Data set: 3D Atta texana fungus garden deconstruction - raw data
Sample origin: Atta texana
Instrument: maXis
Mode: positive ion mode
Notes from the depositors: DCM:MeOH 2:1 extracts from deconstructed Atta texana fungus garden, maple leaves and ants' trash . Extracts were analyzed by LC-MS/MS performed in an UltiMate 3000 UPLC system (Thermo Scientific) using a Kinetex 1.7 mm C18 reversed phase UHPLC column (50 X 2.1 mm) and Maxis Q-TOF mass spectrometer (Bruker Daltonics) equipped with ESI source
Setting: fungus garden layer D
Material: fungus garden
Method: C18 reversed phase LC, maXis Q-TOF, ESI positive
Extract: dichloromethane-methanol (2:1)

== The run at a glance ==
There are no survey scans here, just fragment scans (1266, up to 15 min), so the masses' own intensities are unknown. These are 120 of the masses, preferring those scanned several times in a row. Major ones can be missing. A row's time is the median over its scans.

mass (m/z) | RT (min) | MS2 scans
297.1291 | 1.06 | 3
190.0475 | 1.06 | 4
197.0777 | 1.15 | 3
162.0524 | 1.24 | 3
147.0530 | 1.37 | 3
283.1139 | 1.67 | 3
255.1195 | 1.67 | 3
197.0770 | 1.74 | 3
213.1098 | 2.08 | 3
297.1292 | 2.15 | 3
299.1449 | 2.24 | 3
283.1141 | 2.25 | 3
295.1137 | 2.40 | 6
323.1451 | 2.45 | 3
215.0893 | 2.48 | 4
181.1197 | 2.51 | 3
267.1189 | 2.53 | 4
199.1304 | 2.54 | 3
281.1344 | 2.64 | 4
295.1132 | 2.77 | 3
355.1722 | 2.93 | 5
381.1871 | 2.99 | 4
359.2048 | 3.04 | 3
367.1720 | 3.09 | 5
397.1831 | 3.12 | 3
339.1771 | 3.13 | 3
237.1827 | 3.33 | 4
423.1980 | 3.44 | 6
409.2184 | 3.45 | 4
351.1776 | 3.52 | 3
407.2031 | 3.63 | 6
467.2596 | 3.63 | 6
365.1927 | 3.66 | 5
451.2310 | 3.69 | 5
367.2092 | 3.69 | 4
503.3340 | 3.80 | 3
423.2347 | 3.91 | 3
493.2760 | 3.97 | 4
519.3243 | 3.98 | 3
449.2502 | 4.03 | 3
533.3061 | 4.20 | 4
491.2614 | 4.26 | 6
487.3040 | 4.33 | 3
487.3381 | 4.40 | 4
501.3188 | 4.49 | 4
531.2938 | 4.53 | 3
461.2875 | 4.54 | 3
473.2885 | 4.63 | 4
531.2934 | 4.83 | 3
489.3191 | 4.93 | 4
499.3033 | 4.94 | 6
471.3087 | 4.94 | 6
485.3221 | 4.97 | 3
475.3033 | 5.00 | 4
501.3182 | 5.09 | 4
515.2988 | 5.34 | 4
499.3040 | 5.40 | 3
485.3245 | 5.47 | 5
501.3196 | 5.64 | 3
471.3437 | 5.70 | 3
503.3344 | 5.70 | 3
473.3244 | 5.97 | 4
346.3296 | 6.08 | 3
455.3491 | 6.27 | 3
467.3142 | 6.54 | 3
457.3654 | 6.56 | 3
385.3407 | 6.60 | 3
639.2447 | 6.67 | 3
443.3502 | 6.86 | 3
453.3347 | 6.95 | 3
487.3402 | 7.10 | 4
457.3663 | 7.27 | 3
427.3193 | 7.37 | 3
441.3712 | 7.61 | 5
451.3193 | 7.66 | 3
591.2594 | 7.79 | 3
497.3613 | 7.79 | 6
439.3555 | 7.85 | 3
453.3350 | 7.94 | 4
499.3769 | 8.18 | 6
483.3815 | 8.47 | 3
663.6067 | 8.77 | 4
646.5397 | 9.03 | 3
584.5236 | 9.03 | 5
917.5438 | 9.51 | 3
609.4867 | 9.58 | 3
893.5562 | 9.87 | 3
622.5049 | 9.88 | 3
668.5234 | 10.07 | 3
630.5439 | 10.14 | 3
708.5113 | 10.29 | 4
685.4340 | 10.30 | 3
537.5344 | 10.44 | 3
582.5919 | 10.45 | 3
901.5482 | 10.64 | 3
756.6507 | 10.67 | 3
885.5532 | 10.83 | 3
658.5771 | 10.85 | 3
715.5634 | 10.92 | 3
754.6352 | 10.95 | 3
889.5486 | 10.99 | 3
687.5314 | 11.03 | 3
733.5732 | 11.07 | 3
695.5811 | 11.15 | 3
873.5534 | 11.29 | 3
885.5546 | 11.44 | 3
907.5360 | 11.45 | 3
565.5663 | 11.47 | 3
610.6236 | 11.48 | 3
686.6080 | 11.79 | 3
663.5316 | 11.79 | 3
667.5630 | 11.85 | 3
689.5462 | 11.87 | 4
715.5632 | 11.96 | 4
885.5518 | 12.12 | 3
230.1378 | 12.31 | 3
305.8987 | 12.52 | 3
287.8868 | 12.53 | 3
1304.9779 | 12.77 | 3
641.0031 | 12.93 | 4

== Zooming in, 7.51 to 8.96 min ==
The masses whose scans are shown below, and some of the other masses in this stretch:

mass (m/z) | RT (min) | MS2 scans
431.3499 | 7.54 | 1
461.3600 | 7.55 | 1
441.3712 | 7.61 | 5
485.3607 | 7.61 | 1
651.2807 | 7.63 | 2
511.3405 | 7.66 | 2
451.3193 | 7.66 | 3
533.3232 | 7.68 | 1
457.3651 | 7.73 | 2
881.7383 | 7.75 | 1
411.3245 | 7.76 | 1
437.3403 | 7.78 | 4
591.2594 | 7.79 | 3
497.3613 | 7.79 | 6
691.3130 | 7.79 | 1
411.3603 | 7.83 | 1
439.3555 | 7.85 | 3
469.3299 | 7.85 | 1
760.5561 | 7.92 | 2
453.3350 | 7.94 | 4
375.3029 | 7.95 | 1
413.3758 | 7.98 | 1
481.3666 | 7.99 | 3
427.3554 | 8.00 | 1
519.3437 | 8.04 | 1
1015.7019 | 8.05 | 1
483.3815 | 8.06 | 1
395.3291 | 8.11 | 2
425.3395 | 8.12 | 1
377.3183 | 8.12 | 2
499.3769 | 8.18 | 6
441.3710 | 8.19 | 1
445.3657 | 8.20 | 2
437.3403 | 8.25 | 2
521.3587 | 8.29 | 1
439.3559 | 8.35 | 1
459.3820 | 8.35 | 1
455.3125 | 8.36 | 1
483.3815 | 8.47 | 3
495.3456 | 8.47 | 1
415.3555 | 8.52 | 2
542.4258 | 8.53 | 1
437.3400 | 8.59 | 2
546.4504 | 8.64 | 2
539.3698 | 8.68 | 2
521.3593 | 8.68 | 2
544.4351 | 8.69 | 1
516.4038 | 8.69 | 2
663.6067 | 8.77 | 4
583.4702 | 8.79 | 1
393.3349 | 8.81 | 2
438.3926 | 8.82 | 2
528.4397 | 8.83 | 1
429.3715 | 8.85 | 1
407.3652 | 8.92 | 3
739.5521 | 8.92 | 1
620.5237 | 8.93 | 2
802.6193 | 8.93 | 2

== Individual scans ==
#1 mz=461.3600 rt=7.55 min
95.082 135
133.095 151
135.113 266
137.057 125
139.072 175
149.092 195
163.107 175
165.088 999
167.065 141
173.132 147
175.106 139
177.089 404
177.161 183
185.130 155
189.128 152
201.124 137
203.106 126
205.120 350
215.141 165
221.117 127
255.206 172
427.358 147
Tentative composition C29H49O4+. This scan alone may not settle the call. Much of the strong signal is not assigned to this ion.

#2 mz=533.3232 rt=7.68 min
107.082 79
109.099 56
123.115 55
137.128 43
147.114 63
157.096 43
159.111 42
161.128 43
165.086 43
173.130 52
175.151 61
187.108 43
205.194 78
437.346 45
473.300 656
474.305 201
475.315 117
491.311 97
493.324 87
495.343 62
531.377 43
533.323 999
Tentative composition C32H46NaO5+.

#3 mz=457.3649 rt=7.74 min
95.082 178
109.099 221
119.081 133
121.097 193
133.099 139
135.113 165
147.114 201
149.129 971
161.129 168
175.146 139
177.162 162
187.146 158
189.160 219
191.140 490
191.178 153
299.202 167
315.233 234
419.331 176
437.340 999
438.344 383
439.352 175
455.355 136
The ion is C30H49O3+. This scan alone may not settle the call. Much of the strong signal is not assigned to this ion.

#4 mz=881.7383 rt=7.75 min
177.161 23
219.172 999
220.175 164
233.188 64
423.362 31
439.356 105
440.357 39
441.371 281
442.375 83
Tentative composition C60H97O4+. This spectrum alone may not be enough to confirm it. Much of the strong signal is not assigned to this ion.

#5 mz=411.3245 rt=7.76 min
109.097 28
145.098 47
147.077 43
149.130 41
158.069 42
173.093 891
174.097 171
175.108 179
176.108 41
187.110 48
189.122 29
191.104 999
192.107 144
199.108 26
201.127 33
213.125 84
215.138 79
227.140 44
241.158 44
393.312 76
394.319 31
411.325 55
The ion is C28H43O2+. This scan alone may not settle the call. Much of the strong signal is not assigned to this ion.

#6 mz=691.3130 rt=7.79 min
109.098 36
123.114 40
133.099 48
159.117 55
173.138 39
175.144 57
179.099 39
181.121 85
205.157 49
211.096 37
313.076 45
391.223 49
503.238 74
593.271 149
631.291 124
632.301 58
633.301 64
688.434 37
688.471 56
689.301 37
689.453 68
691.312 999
Losses from the precursor: C2H4O2 to 631.291. Small ions: 159.117 C12H15+.

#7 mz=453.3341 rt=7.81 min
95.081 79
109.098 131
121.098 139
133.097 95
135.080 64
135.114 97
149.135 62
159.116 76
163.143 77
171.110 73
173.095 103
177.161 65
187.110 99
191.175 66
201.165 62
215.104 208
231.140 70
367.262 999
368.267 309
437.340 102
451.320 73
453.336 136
Tentative composition C30H45O3+. This scan alone may not settle the call.
Peak assignments:
  453.336 C30H45O3+ (precursor)
  367.262 C25H35O2+ loss of C5H10O
  173.095 C12H13O+
  159.116 C12H15+
  135.080 C9H11O+

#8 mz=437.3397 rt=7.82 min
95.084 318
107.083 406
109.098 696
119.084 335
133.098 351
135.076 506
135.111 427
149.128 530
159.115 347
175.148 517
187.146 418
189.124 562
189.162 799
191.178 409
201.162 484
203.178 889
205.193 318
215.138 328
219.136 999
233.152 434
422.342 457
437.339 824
The ion is C30H45O2+. Much of the strong signal is not assigned to this ion.

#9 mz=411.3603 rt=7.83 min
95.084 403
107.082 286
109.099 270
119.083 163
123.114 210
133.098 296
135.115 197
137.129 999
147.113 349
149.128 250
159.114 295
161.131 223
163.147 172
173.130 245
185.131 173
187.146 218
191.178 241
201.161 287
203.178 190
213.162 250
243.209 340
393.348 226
The ion is C29H47O+. This scan alone may not settle the call. Much of the strong signal is not assigned to this ion.

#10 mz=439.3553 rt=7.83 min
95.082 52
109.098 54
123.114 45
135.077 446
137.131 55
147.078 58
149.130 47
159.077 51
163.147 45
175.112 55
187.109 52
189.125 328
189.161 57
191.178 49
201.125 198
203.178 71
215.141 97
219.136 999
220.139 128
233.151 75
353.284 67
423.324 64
Tentative composition C30H47O2+. This scan alone may not settle the call. Much of the strong signal is not assigned to this ion.

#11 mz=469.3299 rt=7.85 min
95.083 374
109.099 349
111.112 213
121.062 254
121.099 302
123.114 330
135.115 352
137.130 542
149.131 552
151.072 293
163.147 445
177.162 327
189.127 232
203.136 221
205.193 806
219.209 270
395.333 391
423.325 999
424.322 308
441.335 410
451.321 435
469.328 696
Tentative composition C30H45O4+. This ion alone may not settle the call. Much of the strong signal is not assigned to this ion.

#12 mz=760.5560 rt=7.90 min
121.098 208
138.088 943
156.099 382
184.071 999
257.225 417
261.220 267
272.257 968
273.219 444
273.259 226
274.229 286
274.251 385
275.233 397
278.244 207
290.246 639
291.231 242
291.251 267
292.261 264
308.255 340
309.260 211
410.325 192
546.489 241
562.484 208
No annotation.

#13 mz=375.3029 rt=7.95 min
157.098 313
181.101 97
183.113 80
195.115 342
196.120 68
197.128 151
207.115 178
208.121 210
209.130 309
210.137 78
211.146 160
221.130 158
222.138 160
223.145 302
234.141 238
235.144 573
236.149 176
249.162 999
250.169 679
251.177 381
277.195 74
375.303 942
Tentative composition C28H39+. This scan alone may not settle the call. Much of the strong signal is not assigned to this ion.

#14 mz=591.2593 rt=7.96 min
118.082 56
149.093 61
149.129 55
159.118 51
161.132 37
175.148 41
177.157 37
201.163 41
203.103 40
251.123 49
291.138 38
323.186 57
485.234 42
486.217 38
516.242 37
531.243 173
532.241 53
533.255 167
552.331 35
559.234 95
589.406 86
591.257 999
Tentative composition C35H35N4O5+. This scan alone may not settle the call.
Peak assignments:
  591.257 C35H35N4O5+ (precursor)
  559.234 C34H31N4O4+ loss of CH4O
  533.255 C33H33N4O3+ loss of C2H2O2
  516.242 C34H32N2O3+•
  486.217 C32H28N3O2+
  291.138 C20H19O2+
  203.103 C8H15N2O4+
  201.163 C15H21+
  175.148 C13H19+
  161.132 C12H17+
  159.118 C12H15+
  149.129 C6H17N2O2+

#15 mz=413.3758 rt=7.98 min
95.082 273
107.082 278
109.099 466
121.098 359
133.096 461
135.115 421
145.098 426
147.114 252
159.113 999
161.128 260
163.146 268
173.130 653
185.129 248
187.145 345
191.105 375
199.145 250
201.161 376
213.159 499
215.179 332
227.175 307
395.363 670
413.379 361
Tentative composition C29H49O+. This scan alone may not settle the call. Much of the strong signal is not assigned to this ion.

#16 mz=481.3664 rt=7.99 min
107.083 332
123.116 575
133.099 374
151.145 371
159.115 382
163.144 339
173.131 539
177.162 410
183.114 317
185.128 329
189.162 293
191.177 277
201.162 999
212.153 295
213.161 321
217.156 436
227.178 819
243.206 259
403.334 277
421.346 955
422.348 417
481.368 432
The ion is C32H49O3+. Much of the strong signal is not assigned to this ion.

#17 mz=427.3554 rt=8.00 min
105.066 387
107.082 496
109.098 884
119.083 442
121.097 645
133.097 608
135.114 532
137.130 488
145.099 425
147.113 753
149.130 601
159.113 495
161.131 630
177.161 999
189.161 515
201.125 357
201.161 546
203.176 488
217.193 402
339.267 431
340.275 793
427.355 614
Tentative composition C29H47O2+. This scan alone may not settle the call. Much of the strong signal is not assigned to this ion.

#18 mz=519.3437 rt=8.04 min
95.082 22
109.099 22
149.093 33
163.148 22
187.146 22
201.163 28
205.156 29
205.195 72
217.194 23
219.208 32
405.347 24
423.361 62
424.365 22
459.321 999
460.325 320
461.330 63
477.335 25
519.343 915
Tentative composition C32H48NaO4+. This ion alone may not settle the call.
Peak assignments:
  519.343 C32H48NaO4+ (precursor)
  459.321 C30H44NaO2+ loss of C2H4O2
  205.195 C15H25+

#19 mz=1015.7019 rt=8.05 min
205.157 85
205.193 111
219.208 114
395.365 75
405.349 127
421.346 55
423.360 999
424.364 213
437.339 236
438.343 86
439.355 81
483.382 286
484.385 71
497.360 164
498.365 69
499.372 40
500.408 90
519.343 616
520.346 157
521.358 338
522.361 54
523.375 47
Tentative composition C64H96NaO8+.
Peak assignments:
  519.343 C32H48NaO4+
  421.346 C30H45O+
  205.157 C12H22NaO+

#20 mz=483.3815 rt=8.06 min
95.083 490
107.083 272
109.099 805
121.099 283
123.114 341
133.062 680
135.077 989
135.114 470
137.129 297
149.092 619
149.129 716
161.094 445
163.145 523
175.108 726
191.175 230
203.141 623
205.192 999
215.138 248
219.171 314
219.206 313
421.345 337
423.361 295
Losses from the precursor: C2H4O2 to 423.361. Small ions: 149.092 C5H13N2O3+.

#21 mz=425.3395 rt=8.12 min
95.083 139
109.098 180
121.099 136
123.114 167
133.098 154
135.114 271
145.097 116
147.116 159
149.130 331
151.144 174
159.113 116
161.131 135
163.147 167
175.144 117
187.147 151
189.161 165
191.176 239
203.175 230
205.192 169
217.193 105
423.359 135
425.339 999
The ion is C29H45O2+. This scan alone may not settle the call. Much of the strong signal is not assigned to this ion.

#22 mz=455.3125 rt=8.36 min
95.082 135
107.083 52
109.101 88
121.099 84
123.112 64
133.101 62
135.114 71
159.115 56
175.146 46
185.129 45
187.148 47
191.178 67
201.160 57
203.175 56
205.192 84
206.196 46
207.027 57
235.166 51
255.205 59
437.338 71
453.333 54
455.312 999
Tentative composition C27H44NaO4+.
Chance of each structure for C27H44O4 [M+Na]+:
  Calcitetrol, C=C1C(=CC=C2CCCC3(C)C2CCC3C(C)CCC(O)C(C)(C)O)CC(O)CC1O (14%)
  1-alpha-25,26-dihydroxy-vitamin D3, C=C1C(=CC=C2CCCC3(C)C2CCC3C(C)CCCC(C)(O)CO)CC(O)CC1O (5%)
  none of these (81%)
Peak assignments:
  455.312 C27H44NaO4+ (precursor)
  235.166 C13H24NaO2+
  191.178 C14H23+
  187.148 C14H19+
  109.101 C8H13+

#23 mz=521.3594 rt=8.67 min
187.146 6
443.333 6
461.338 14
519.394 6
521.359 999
The ion is C32H50NaO4+.
Peak assignments:
  521.359 C32H50NaO4+ (precursor)
  461.338 C30H46NaO2+ loss of C2H4O2

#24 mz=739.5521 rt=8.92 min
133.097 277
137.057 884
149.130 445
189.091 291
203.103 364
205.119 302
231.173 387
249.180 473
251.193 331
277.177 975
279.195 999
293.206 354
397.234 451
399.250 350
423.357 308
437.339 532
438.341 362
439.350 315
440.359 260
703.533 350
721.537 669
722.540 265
Losses from the precursor: 2 H2O to 703.533.

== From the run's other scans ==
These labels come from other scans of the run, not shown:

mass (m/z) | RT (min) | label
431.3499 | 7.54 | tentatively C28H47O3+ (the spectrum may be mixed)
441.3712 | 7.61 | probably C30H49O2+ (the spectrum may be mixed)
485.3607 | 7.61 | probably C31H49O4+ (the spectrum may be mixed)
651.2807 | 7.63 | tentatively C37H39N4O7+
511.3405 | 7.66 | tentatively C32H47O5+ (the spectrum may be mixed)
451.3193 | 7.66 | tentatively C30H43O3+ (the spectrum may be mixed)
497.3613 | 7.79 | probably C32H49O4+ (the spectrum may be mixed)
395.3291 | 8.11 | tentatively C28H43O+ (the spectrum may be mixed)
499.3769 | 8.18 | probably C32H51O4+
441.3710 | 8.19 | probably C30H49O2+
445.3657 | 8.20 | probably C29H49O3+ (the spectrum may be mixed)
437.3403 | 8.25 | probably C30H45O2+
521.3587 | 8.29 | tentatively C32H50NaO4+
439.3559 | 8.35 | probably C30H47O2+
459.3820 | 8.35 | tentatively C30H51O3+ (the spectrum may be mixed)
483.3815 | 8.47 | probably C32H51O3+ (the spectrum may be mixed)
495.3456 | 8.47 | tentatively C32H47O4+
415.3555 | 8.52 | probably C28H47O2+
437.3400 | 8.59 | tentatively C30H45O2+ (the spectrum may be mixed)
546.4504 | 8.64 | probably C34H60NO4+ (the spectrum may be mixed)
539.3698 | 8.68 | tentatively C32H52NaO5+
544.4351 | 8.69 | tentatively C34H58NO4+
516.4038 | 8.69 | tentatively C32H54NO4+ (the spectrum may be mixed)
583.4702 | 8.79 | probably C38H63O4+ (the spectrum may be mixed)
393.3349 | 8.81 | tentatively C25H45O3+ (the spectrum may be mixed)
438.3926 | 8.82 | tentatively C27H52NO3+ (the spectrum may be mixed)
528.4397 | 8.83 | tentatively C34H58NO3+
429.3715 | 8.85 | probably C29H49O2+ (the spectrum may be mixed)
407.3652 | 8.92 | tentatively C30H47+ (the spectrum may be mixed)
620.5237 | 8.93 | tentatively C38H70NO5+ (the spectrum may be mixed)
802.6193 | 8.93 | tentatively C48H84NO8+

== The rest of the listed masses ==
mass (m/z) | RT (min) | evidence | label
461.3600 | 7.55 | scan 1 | tentatively C29H49O4+ (the spectrum may be mixed)
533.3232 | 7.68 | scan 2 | tentatively C32H46NaO5+
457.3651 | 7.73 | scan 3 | probably C30H49O3+ (the spectrum may be mixed)
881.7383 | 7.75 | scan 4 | tentatively C60H97O4+ (the spectrum may be mixed)
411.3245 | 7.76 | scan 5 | probably C28H43O2+ (the spectrum may be mixed)
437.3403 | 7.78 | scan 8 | probably C30H45O2+ (the spectrum may be mixed)
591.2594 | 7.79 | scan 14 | tentatively C35H35N4O5+
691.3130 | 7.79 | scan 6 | unknown
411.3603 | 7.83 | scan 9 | probably C29H47O+ (the spectrum may be mixed)
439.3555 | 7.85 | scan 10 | tentatively C30H47O2+ (the spectrum may be mixed)
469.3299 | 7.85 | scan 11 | tentatively C30H45O4+ (the spectrum may be mixed)
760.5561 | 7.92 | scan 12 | unknown
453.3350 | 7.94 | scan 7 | tentatively C30H45O3+
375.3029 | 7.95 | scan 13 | tentatively C28H39+ (the spectrum may be mixed)
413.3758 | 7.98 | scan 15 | tentatively C29H49O+ (the spectrum may be mixed)
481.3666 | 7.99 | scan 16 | probably C32H49O3+ (the spectrum may be mixed)
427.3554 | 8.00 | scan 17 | tentatively C29H47O2+ (the spectrum may be mixed)
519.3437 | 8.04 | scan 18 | tentatively C32H48NaO4+
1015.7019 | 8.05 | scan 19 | tentatively C64H96NaO8+
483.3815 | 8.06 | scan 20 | unknown
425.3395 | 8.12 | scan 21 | probably C29H45O2+ (the spectrum may be mixed)
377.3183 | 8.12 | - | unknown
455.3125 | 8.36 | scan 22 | tentatively C27H44NaO4+
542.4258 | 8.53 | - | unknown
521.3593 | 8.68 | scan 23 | C32H50NaO4+
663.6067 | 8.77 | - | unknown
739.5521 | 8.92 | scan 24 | unknown